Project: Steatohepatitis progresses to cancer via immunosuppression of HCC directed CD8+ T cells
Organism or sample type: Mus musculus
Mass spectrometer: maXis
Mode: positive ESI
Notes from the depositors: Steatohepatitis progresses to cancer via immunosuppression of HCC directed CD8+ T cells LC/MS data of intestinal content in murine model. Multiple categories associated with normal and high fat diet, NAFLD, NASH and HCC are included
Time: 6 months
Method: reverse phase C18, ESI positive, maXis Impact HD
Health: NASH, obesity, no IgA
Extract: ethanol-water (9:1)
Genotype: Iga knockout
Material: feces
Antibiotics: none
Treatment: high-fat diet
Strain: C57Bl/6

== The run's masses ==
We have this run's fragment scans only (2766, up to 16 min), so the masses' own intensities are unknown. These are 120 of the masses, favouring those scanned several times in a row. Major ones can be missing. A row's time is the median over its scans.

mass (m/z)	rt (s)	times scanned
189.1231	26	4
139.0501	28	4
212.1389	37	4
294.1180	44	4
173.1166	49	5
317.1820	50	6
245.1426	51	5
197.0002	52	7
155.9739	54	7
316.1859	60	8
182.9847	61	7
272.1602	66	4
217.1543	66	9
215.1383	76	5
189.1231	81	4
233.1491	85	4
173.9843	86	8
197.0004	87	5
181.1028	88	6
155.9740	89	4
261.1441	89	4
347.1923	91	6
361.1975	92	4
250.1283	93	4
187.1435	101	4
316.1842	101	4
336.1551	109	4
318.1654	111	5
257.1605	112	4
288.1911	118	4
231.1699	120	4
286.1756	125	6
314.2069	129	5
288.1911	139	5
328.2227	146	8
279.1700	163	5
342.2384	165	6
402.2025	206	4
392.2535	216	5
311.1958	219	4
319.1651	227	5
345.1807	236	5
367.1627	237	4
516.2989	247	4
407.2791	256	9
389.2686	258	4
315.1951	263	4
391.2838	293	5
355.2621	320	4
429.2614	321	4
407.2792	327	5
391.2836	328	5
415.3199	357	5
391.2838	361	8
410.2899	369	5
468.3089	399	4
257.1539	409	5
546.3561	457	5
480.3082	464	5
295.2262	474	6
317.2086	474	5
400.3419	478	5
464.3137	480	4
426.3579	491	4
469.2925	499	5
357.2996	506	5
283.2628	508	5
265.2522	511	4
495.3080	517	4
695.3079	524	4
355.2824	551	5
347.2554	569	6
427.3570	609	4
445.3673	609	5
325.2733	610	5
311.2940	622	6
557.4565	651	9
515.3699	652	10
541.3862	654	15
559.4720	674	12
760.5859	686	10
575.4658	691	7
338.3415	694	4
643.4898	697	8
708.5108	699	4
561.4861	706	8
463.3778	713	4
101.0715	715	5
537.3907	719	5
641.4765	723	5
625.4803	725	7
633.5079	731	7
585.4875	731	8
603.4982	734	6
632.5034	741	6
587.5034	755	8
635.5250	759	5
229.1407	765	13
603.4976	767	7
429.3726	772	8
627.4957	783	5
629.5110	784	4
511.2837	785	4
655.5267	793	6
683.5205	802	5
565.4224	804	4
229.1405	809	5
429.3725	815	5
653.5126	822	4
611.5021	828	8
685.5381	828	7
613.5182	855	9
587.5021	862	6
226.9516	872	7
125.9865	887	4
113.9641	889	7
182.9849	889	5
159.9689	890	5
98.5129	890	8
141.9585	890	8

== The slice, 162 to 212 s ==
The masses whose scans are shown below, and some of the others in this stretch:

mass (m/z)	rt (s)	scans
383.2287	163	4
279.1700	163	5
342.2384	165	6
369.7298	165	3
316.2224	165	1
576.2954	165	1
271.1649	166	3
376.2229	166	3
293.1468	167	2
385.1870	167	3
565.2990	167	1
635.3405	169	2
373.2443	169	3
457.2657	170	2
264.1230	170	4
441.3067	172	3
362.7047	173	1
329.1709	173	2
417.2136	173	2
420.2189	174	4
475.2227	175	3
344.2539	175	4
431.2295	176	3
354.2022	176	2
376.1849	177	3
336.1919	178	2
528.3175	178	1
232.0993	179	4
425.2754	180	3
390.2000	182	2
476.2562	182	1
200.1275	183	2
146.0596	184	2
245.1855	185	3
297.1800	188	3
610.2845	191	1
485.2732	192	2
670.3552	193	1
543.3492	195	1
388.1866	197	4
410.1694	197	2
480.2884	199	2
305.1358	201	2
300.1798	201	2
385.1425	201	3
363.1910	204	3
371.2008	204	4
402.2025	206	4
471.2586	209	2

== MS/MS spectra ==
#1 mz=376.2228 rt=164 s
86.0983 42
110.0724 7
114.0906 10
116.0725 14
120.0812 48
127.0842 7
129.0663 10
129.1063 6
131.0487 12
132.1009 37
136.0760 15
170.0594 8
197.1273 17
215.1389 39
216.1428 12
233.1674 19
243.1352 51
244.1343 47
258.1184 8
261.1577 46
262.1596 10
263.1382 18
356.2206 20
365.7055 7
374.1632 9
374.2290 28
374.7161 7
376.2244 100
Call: The ion is C20H30N3O4+. A better scan would help confirm this.

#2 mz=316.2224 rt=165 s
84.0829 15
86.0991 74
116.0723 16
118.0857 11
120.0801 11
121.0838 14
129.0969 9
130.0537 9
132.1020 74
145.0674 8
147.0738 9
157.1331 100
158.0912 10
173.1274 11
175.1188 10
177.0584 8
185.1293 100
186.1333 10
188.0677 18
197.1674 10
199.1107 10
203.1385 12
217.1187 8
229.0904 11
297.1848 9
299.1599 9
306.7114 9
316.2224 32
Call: C15H30N3O4+; most likely C15H29N3O4 as [M+H]+. No structure assigned. A better scan would help confirm this.
Peaks: 316.2224 C15H30N3O4+ precursor; 217.1187 C9H17N2O4+ (loss of C6H13N); 203.1385 C9H19N2O3+ (loss of C6H11NO); 185.1293 C9H17N2O2+ (loss of C6H13NO2); 173.1274 C8H17N2O2+ (loss of C7H13NO2); 157.1331 C8H17N2O+ (loss of C7H13NO3); 132.1020 C6H14NO2+ (loss of C9H16N2O2); 120.0801 C8H10N+; 118.0857 C5H12NO2+ (loss of C10H18N2O2)

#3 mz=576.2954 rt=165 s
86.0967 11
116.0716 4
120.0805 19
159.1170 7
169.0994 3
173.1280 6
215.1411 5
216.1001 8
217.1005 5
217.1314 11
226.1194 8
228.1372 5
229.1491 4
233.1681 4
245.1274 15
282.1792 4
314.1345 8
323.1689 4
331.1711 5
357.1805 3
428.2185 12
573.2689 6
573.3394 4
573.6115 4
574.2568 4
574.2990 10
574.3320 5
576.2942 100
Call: Low-mass fragments fit 159.1170 C12H15+, 120.0805 C8H10N+, 86.0967 C5H12N+. Commonly read as 120.0805 (phenylalanine immonium), 86.0967 (leucine or isoleucine immonium), though other structures fit.

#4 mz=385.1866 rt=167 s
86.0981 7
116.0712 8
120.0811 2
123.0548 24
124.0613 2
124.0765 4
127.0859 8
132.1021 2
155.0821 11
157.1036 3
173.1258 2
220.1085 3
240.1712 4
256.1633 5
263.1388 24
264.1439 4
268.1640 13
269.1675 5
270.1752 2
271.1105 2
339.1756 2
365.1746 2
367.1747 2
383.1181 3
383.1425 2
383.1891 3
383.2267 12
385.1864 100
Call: Low-mass fragments fit 132.1021 C6H14NO2+, 120.0811 C8H10N+, 116.0712 C5H10NO2+.

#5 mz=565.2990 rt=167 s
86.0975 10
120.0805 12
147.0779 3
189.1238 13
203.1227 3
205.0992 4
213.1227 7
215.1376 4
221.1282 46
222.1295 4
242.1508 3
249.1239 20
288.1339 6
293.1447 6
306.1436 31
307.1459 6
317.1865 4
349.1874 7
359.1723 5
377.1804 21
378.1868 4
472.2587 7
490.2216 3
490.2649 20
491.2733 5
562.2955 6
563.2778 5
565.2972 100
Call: C26H41N6O8+; most likely C26H40N6O8 as [M+H]+. No structure assigned. Class: Polypeptides.
Peaks: 565.2972 C26H41N6O8+ precursor; 490.2649 C24H36N5O6+ (loss of C2H5NO2); 378.1868 C15H28N3O8+ (loss of C11H13N3); 377.1804 C18H25N4O5+ (loss of C8H16N2O3); 349.1874 C17H25N4O4+; 317.1865 C18H25N2O3+; 293.1447 C10H21N4O6+; 288.1339 C15H18N3O3+; 249.1239 C13H17N2O3+; 221.1282 C12H17N2O2+; 213.1227 C10H17N2O3+; 189.1238 C8H17N2O3+; 120.0805 C8H10N+

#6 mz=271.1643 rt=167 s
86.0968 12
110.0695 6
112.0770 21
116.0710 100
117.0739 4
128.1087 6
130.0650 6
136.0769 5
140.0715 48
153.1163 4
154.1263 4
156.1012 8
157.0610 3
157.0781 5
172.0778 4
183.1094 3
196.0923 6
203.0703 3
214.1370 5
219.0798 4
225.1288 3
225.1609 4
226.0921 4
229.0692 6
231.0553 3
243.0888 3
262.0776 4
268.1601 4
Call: C13H23N2O4+; most likely C13H22N2O4 as [M+H]+. No structure assigned. Class: Carboxylic acids and derivatives.
Peaks: 156.1012 C8H14NO2+ (loss of C5H9NO2); 140.0715 C7H10NO2+ (loss of C6H13NO2); 130.0650 C9H8N+; 116.0710 C5H10NO2+ (loss of C8H13NO2); 86.0968 C5H12N+ (loss of C8H11NO4)

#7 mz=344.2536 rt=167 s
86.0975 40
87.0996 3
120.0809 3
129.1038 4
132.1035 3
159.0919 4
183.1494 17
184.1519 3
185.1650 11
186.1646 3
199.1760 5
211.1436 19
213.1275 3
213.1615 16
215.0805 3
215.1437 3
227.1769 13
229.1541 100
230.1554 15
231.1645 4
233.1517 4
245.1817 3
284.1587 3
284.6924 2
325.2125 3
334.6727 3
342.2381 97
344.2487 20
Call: C17H34N3O4+; most likely C17H33N3O4 as [M+H]+. No structure assigned.

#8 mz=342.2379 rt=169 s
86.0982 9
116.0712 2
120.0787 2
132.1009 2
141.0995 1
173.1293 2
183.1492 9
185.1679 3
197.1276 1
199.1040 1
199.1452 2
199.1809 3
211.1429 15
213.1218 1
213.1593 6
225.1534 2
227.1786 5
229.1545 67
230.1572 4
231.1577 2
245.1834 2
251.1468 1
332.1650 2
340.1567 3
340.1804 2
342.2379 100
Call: Likely diprotin A, CCC(C)C(N)C(=O)N1CCCC1C(=O)NC(C(=O)O)C(C)CC or a close isomer (C17H31N3O4, [M+H]+). A better scan would help confirm this.
Peaks: 342.2379 C17H32N3O4+ precursor; 229.1545 C11H21N2O3+ (loss of C6H11NO); 213.1593 C11H21N2O2+ (loss of C6H11NO2); 199.1809 C11H23N2O+ (loss of C6H9NO3); 183.1492 C10H19N2O+ (loss of C7H13NO3)

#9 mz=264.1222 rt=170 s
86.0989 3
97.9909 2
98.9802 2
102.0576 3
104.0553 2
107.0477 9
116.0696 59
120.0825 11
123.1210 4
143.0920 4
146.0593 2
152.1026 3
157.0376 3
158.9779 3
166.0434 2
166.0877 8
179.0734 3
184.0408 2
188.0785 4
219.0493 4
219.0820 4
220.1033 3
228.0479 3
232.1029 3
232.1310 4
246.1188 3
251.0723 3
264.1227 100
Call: C14H18NO4+; most likely C14H17NO4 as [M+H]+. No structure assigned. A better scan would help confirm this.
Peaks: 264.1227 C14H18NO4+ precursor; 146.0593 C9H8NO+ (loss of C5H10O3); 116.0696 C5H10NO2+ (loss of C9H8O2)

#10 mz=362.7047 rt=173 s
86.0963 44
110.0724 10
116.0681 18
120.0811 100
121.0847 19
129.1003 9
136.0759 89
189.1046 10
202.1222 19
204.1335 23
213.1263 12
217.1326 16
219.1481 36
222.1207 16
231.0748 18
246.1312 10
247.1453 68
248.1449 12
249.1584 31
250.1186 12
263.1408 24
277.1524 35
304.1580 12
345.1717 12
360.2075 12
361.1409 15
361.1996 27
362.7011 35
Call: Low-mass fragments fit 136.0759 C8H10NO+, 120.0811 C8H10N+, 86.0963 C5H12N+. Commonly read as 136.0759 (tyrosine immonium), 120.0811 (phenylalanine immonium), 86.0963 (leucine or isoleucine immonium), though other structures fit.

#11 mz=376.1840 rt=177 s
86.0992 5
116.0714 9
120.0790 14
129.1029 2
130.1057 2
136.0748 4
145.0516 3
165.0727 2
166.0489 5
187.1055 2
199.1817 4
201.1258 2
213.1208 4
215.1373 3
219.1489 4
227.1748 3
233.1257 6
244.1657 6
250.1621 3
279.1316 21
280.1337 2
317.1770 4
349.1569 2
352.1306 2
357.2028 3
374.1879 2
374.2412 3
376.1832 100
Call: C17H27N3NaO5+; most likely C17H27N3O5 as [M+Na]+. No structure assigned. Class: Carboxylic acids and derivatives. Another ion of the same compound would help confirm this.
Peaks: 376.1832 C17H27N3NaO5+ precursor; 279.1316 C12H20N2NaO4+ (loss of C5H7NO); 244.1657 C11H22N3O3+ (loss of C6H5NaO2); 233.1257 C11H18N2NaO2+ (loss of C6H9NO3); 227.1748 C12H23N2O2+ (loss of C5H4NNaO3); 219.1489 C13H19N2O+ (loss of C4H8NNaO4); 215.1373 C8H20N2NaO3+ (loss of C9H7NO2); 213.1208 C8H18N2NaO3+ (loss of C9H9NO2); 187.1055 C6H16N2NaO3+ (loss of C11H11NO2); 166.0489 C8H8NO3+; 145.0516 C9H7NO+•; 136.0748 C8H10NO+; 129.1029 C6H13N2O+; 120.0790 C6H11NNa+; 116.0714 C5H10NO2+

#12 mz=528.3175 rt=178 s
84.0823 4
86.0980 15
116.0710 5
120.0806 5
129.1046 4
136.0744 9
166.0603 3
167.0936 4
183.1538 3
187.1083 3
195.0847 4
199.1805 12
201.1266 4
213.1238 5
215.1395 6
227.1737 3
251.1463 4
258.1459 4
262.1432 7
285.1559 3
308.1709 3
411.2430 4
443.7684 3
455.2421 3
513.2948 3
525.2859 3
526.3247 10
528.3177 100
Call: Low-mass fragments fit 120.0806 C8H10N+, 116.0710 C5H10NO2+. Commonly read as 120.0806 (phenylalanine immonium), though other structures fit.

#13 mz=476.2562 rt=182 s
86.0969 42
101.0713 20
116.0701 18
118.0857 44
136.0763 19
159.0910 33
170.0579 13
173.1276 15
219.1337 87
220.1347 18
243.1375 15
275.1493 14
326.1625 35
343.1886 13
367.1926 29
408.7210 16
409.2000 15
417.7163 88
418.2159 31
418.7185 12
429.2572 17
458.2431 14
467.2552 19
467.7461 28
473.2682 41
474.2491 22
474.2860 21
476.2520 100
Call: Low-mass fragments fit 159.0910 C10H11N2+, 136.0763 C8H10NO+, 118.0857 C5H12NO2+, 116.0701 C5H10NO2+, 101.0713 C4H9N2O+, 86.0969 C5H12N+. Commonly read as 159.0910 (tryptophan immonium), 136.0763 (tyrosine immonium), 86.0969 (leucine or isoleucine immonium), though other structures fit.

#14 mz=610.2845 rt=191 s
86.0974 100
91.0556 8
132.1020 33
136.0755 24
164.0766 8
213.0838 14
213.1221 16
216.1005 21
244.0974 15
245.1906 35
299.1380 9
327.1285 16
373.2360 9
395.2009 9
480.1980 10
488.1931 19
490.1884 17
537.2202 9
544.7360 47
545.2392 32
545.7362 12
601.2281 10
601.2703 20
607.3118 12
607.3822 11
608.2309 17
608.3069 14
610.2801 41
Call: Low-mass fragments fit 136.0755 C8H10NO+, 132.1020 C6H14NO2+. Commonly read as 136.0755 (tyrosine immonium), though other structures fit.

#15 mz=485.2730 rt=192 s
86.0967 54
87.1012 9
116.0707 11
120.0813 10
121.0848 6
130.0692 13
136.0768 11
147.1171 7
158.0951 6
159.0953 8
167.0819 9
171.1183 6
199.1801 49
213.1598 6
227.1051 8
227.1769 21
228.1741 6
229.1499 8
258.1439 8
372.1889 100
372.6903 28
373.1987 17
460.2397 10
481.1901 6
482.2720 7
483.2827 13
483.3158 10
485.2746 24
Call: Low-mass fragments fit 147.1171 C11H15+, 120.0813 C8H10N+, 116.0707 C5H10NO2+, 86.0967 C5H12N+. Commonly read as 86.0967 (leucine or isoleucine immonium), though other structures fit.

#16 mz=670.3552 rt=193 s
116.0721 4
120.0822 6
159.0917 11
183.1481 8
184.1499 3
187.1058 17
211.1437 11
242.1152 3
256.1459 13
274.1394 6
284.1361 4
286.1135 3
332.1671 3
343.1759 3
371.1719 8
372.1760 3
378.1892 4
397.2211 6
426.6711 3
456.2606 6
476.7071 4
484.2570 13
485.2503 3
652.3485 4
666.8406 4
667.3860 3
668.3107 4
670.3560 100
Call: Ion formula probably C33H48N7O8+.
Peaks: 670.3560 C33H48N7O8+ precursor; 485.2503 C24H33N6O5+ (loss of C9H15NO3); 371.1719 C19H23N4O4+; 332.1671 C11H22N7O5+; 286.1135 C10H16N5O5+; 284.1361 C11H18N5O4+; 274.1394 C11H20N3O5+; 256.1459 C17H20O2+•; 242.1152 C11H12N7+; 211.1437 C11H19N2O2+; 159.0917 C10H11N2+
Possible structures for C33H47N7O8 [M+H]+ (probability): CC(C)CC(NC(=O)C(CO)NC(=O)C(Cc1c[nH]c2ccccc12)NC(=O)C1CCCN1)C(=O)N1CCCC1C(=O)NC(C)C(=O)O (in silico) 0.11; something else 0.89

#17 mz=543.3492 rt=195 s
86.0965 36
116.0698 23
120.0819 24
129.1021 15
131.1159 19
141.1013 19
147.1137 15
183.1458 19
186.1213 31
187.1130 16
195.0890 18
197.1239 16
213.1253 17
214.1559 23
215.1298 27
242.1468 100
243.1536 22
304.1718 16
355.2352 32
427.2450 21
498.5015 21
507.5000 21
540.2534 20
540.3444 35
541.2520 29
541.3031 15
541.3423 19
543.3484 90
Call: Low-mass fragments fit 129.1021 C6H13N2O+, 116.0698 C5H10NO2+, 86.0965 C5H12N+. Commonly read as 86.0965 (leucine or isoleucine immonium), though other structures fit.

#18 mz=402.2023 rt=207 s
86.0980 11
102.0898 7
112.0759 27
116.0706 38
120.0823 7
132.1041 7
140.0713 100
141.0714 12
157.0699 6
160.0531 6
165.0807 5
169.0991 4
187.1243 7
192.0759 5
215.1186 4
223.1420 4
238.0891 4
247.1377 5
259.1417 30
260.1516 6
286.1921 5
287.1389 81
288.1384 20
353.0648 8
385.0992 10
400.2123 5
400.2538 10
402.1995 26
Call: C21H28N3O5+; most likely C21H27N3O5 as [M+H]+. No structure assigned. Class: Polypeptides.
Peaks: 402.1995 C21H28N3O5+ precursor; 288.1384 C20H18NO+; 287.1389 C16H19N2O3+ (loss of C5H9NO2); 286.1921 C17H24N3O+ (loss of C4H4O4); 215.1186 C13H15N2O+ (loss of C8H13NO4); 192.0759 C9H10N3O2+; 140.0713 C7H10NO2+; 116.0706 C5H10NO2+; 112.0759 C6H10NO+
Possible structures for C21H27N3O5 [M+H]+ (probability): CC(=O)N1CCCC1C(=O)NC(Cc1ccccc1)C(=O)N1CCCC1C(=O)O (in silico) 0.23; something else 0.77

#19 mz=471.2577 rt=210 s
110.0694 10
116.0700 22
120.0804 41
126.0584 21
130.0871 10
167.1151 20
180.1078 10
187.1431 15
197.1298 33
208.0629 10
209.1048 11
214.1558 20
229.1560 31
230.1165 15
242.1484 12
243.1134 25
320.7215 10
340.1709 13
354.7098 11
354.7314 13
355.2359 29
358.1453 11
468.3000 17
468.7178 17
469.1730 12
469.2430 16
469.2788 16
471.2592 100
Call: Ion formula probably C23H36N4NaO5+. Another ion of the same compound would help confirm this.
Peaks: 471.2592 C23H36N4NaO5+ precursor; 355.2359 C20H32N2NaO2+ (loss of C3H4N2O3); 229.1560 C14H22NaO+; 209.1048 C12H14N2Na+; 208.0629 C13H8N2O+•; 187.1431 C9H19N2O2+; 167.1151 C7H16N2NaO+; 130.0871 C6H12NO2+; 120.0804 C8H10N+; 116.0700 C5H10NO2+; 110.0694 C3H9N3Na+

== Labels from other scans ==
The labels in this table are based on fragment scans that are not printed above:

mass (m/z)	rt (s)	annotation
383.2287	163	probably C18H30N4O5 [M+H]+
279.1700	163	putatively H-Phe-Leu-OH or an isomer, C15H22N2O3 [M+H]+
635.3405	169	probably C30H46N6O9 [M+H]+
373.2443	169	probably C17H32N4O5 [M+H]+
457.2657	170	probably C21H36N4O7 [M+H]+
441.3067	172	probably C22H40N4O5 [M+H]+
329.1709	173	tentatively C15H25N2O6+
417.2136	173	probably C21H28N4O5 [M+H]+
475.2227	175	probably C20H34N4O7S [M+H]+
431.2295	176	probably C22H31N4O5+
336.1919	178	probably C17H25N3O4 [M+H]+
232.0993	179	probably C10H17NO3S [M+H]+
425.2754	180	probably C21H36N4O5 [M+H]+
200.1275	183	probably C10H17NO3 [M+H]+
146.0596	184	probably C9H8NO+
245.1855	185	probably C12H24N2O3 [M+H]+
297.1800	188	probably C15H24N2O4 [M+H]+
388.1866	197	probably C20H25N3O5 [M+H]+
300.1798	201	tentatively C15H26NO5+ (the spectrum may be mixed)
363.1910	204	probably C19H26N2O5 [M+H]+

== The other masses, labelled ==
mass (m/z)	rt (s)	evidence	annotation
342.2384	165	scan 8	likely diprotin A or an isomer, C17H31N3O4 [M+H]+
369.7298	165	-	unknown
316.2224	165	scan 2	probably C15H29N3O4 [M+H]+
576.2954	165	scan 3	unknown
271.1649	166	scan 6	probably C13H22N2O4 [M+H]+
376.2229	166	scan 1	probably C20H30N3O4+
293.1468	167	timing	probably [M+Na]+ of the molecule that gives 271.1649 (C13H22N2O4)
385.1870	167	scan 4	unknown
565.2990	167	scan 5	probably C26H40N6O8 [M+H]+
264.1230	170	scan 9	probably C14H17NO4 [M+H]+
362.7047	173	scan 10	unknown
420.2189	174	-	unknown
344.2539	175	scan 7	probably C17H33N3O4 [M+H]+
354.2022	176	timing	probably [M+H]+ of the molecule that gives 376.1849 (C17H27N3O5)
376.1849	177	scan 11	probably C17H27N3O5 [M+Na]+
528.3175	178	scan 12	unknown
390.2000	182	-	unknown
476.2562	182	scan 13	unknown
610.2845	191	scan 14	unknown
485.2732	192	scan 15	unknown
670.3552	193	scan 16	tentatively C33H48N7O8+
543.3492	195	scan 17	unknown
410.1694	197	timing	probably [M+Na]+ of the molecule that gives 388.1866 (C20H25N3O5)
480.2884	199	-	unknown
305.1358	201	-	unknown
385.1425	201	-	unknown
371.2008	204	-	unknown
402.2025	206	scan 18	probably C21H27N3O5 [M+H]+
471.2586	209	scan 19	tentatively C23H36N4NaO5+

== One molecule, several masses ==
- At 166 s, 2 masses probably come from one molecule, C13H22N2O4: 271.1649 [M+H]+ and 293.1468 [M+Na]+.
- At 177 s, 2 masses probably come from one molecule, C17H27N3O5: 376.1849 [M+Na]+ and 354.2022 [M+H]+.
- At 197 s, 2 masses probably come from one molecule, C20H25N3O5: 388.1866 [M+H]+ and 410.1694 [M+Na]+.